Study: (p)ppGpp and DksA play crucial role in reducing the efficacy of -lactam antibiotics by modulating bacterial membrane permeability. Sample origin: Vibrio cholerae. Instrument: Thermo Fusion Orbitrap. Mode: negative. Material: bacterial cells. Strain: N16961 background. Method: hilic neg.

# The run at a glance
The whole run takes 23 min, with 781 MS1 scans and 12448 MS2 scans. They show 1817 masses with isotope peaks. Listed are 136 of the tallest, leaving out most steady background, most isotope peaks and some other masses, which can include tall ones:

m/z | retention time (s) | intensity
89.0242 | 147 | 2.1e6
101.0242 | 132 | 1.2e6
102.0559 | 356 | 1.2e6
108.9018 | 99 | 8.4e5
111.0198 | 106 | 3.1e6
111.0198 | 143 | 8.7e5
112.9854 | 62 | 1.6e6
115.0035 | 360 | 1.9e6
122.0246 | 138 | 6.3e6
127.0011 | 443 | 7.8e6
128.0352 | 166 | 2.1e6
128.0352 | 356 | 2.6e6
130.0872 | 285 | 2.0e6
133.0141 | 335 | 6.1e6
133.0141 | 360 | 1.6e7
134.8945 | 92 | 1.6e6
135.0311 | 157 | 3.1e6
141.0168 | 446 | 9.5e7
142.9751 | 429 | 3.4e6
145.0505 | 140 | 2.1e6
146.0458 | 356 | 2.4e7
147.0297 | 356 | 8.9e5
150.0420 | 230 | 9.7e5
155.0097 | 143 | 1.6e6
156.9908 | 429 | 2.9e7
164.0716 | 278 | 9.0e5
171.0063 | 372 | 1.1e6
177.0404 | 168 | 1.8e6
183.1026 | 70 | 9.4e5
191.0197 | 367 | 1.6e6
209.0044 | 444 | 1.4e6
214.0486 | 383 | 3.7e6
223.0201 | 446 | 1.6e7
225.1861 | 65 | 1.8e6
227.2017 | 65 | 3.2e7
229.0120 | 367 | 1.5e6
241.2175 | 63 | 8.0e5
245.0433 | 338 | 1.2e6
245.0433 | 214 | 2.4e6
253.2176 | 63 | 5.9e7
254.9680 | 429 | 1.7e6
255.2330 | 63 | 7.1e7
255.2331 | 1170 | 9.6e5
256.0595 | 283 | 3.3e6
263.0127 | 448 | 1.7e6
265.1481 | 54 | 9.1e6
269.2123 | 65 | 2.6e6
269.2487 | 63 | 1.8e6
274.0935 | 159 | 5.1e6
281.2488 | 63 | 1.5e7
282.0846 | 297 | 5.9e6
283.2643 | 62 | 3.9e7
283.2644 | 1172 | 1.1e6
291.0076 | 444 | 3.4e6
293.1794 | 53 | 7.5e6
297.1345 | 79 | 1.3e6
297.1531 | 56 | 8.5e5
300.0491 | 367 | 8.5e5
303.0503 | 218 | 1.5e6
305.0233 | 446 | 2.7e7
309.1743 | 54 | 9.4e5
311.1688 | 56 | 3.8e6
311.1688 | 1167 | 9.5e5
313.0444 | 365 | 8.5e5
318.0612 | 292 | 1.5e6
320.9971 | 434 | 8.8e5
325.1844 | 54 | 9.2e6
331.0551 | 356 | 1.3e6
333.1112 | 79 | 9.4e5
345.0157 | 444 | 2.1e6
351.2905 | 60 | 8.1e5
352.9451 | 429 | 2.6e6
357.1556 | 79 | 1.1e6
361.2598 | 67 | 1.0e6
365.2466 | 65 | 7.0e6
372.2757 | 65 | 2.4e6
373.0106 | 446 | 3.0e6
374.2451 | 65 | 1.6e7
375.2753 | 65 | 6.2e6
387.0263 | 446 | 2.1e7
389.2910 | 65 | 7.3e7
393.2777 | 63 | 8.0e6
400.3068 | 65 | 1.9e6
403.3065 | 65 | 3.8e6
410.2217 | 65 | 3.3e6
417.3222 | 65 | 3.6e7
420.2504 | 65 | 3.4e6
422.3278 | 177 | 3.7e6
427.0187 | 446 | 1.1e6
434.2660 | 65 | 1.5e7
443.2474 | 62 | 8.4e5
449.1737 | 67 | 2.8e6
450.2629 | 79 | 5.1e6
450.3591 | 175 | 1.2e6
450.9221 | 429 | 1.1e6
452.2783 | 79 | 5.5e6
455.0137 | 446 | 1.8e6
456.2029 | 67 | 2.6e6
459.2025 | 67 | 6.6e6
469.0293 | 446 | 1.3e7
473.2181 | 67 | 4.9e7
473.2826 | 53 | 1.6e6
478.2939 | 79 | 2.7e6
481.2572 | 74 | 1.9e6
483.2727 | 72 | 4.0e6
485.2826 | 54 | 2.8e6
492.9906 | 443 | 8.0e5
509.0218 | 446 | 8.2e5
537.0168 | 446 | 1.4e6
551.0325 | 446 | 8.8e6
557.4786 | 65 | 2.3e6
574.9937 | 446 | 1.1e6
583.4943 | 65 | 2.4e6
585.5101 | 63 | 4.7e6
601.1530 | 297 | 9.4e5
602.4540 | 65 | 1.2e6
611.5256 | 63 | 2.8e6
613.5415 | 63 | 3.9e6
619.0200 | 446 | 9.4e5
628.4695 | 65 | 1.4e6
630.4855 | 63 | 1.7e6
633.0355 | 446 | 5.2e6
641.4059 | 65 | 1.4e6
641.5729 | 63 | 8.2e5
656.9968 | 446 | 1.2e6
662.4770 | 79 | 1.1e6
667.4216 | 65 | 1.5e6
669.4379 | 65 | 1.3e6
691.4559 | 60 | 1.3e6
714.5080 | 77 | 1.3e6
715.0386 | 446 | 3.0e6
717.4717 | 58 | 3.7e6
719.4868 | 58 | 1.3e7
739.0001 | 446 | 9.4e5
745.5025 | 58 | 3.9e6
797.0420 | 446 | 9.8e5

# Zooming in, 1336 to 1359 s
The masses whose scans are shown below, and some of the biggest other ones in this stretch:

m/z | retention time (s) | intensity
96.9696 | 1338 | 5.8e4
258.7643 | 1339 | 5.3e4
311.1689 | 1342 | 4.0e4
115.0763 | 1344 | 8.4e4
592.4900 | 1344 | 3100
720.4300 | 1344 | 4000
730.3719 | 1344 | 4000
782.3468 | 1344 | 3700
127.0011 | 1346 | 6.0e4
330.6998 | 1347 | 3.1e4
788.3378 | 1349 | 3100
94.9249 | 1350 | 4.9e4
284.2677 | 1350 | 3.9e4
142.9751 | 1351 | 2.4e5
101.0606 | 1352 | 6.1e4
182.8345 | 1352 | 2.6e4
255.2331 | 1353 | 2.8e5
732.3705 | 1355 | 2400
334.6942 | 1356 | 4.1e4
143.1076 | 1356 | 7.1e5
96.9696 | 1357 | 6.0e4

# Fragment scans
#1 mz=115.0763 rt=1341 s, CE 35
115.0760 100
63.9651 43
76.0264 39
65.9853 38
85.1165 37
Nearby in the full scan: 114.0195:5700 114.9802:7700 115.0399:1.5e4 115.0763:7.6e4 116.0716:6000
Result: Ion formula probably C6H11O2-. This scan alone may not settle the call. Much of the strong signal is not assigned to this ion.

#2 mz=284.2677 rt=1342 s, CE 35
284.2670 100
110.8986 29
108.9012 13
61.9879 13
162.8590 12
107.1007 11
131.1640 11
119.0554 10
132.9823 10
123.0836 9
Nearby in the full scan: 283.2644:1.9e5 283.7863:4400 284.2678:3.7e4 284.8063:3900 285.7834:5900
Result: Ion formula probably C18H35O2-. What was isolated is the M+1 isotope of that ion.

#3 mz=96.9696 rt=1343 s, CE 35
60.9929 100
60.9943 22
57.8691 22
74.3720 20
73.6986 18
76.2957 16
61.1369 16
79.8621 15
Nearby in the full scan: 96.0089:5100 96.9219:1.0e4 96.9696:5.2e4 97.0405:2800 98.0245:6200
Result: Ion formula probably CH2ClO3-. This scan alone may not settle the call.

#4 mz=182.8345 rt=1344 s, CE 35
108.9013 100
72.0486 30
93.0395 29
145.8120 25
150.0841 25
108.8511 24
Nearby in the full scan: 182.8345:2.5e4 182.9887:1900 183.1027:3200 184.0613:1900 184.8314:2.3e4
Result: Reads as inorganic or metal-containing ion. This scan alone may not settle the call.

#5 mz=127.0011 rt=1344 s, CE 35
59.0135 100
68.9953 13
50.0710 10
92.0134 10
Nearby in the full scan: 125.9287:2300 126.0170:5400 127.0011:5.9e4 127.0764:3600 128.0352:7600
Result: Ion formula probably C3H2F3O2-. This scan alone may not settle the call. Much of the strong signal is not assigned to this ion.

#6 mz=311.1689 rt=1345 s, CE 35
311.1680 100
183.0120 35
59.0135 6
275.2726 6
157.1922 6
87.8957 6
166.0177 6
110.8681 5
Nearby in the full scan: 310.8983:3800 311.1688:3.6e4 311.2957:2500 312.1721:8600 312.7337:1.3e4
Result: C17H27O3S-; most likely C17H28O3S as [M-H]-. No structure assigned. Class: Benzene and substituted derivatives. This scan alone may not settle the call.
Peak formulas, by exact mass: m/z 311.1680 C17H27O3S- precursor; m/z 183.0120 C8H7O3S-; m/z 59.0135 C2H3O2-
Possible structures for C17H28O3S [M-H]- (probability): 4-undecan-3-ylbenzenesulfonic acid, CCCCCCCCC(CC)c1ccc(S(=O)(=O)O)cc1 0.05; C11-LAS, CCCCCCC(CCCC)c1ccc(S(=O)(=O)O)cc1 0.05; 4-undecan-4-ylbenzenesulfonic acid, CCCCCCCC(CCC)c1ccc(S(=O)(=O)O)cc1 (in silico) 0.03; 4-undecylbenzenesulfonic acid, CCCCCCCCCCCc1ccc(S(=O)(=O)O)cc1 0.03; none of these 0.84

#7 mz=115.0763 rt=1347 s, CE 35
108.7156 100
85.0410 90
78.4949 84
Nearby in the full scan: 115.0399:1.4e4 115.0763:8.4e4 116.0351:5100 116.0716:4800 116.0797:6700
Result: Ion formula probably C6H11O2-. This scan alone may not settle the call. Much of the strong signal is not assigned to this ion.

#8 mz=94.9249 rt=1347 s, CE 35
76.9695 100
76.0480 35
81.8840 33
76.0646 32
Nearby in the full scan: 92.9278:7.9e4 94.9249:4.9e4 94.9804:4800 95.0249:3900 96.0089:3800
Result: Reads as inorganic or metal-containing ion. This scan alone may not settle the call.

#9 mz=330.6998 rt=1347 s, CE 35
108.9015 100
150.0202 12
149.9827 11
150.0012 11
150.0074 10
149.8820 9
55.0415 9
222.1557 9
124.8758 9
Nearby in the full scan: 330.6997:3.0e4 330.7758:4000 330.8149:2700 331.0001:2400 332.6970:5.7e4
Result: Reads as inorganic or metal-containing ion.

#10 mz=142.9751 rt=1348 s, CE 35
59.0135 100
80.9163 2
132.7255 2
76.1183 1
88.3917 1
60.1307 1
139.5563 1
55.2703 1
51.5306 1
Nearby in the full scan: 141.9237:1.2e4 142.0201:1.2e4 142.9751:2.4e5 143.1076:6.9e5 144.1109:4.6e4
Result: Ion formula probably C2H4ClO5-. Another ion of the same compound would help confirm this. The spectrum may be mixed.

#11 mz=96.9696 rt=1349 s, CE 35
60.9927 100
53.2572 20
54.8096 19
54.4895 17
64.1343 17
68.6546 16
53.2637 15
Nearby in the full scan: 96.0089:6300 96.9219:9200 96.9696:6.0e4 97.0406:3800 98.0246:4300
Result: Ion formula probably CH2ClO3-. This scan alone may not settle the call. Much of the strong signal is not assigned to this ion.

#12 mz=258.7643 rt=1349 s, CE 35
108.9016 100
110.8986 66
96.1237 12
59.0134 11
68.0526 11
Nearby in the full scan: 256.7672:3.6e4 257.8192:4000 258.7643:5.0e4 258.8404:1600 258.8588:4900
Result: Reads as inorganic or metal-containing ion.

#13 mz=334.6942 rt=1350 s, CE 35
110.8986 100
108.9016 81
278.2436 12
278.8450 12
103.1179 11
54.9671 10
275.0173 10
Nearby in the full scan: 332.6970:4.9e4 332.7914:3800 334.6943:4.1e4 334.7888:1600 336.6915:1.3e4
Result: Reads as inorganic or metal-containing ion.

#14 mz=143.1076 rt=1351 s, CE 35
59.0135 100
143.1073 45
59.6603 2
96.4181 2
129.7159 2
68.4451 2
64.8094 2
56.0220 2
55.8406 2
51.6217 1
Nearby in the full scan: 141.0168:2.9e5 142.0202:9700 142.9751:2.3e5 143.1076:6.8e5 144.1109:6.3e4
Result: C8H15O2-; most likely C8H16O2 as [M-H]-. No structure assigned. This scan alone may not settle the call.
Peak formulas, by exact mass: m/z 143.1073 C8H15O2- precursor; m/z 59.0135 C2H3O2- (loss of C6H12)
Possible structures for C8H16O2 [M-H]- (probability): Hexyl acetate, CCCCCCOC(C)=O 0.22; none of these 0.78

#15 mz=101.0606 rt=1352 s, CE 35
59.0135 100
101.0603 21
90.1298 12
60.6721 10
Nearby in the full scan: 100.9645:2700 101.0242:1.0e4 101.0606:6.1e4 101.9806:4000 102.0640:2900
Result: C5H9O2-; most likely C5H10O2 as [M-H]-. No structure assigned. This scan alone may not settle the call.
Peak formulas, by exact mass: m/z 101.0603 C5H9O2- precursor; m/z 59.0135 C2H3O2- (loss of C3H6)

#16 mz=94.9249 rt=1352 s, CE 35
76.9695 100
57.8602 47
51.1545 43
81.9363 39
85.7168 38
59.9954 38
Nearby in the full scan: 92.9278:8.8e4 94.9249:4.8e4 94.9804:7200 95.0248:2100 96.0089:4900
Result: Reads as inorganic or metal-containing ion. This scan alone may not settle the call.

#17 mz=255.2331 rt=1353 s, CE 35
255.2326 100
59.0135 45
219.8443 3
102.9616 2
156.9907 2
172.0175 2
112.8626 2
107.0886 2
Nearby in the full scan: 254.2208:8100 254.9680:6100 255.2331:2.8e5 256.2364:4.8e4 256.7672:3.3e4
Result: Tentatively Palmitic acid, CCCCCCCCCCCCCCCC(=O)O or a related isomer (C16H32O2, [M-H]-).
Peak formulas, by exact mass: m/z 255.2326 C16H31O2- precursor; m/z 59.0135 C2H3O2-
Possible structures for C16H32O2 [M-H]- (probability): Palmitic acid, CCCCCCCCCCCCCCCC(=O)O 0.27; none of these 0.73

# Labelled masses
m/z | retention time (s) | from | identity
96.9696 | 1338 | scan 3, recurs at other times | tentatively CH2ClO3- (perhaps background, or a peak's tail)
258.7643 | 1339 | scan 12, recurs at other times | probably an inorganic or metal-containing ion (perhaps background, or a peak's tail)
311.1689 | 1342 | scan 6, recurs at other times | probably C17H28O3S [M-H]- (perhaps background, or a peak's tail)
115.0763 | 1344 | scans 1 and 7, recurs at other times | tentatively C6H11O2- (the spectrum may be mixed) (perhaps background, or a peak's tail)
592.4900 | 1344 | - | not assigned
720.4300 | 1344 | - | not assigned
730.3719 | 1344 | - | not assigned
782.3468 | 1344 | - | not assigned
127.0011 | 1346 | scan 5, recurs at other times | tentatively C3H2F3O2- (the spectrum may be mixed) (perhaps background, or a peak's tail)
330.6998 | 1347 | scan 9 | probably an inorganic or metal-containing ion
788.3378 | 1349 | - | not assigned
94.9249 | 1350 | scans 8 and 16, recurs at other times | probably an inorganic or metal-containing ion (perhaps background, or a peak's tail)
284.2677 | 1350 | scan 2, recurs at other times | perhaps an isotope peak of C18H35O2- (perhaps background, or a peak's tail)
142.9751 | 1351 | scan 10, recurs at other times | tentatively C2H4ClO5- (the spectrum may be mixed) (perhaps background, or a peak's tail)
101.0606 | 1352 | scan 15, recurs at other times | probably C5H10O2 [M-H]- (perhaps background, or a peak's tail)
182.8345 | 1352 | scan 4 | probably an inorganic or metal-containing ion
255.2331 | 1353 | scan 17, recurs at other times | tentatively Palmitic acid or an isomer, C16H32O2 [M-H]- (perhaps background, or a peak's tail)
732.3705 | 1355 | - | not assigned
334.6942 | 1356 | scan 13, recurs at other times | probably an inorganic or metal-containing ion (perhaps background, or a peak's tail)
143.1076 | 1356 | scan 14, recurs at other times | probably C8H16O2 [M-H]- (perhaps background, or a peak's tail)
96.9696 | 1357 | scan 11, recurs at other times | tentatively CH2ClO3- (the spectrum may be mixed) (perhaps background, or a peak's tail)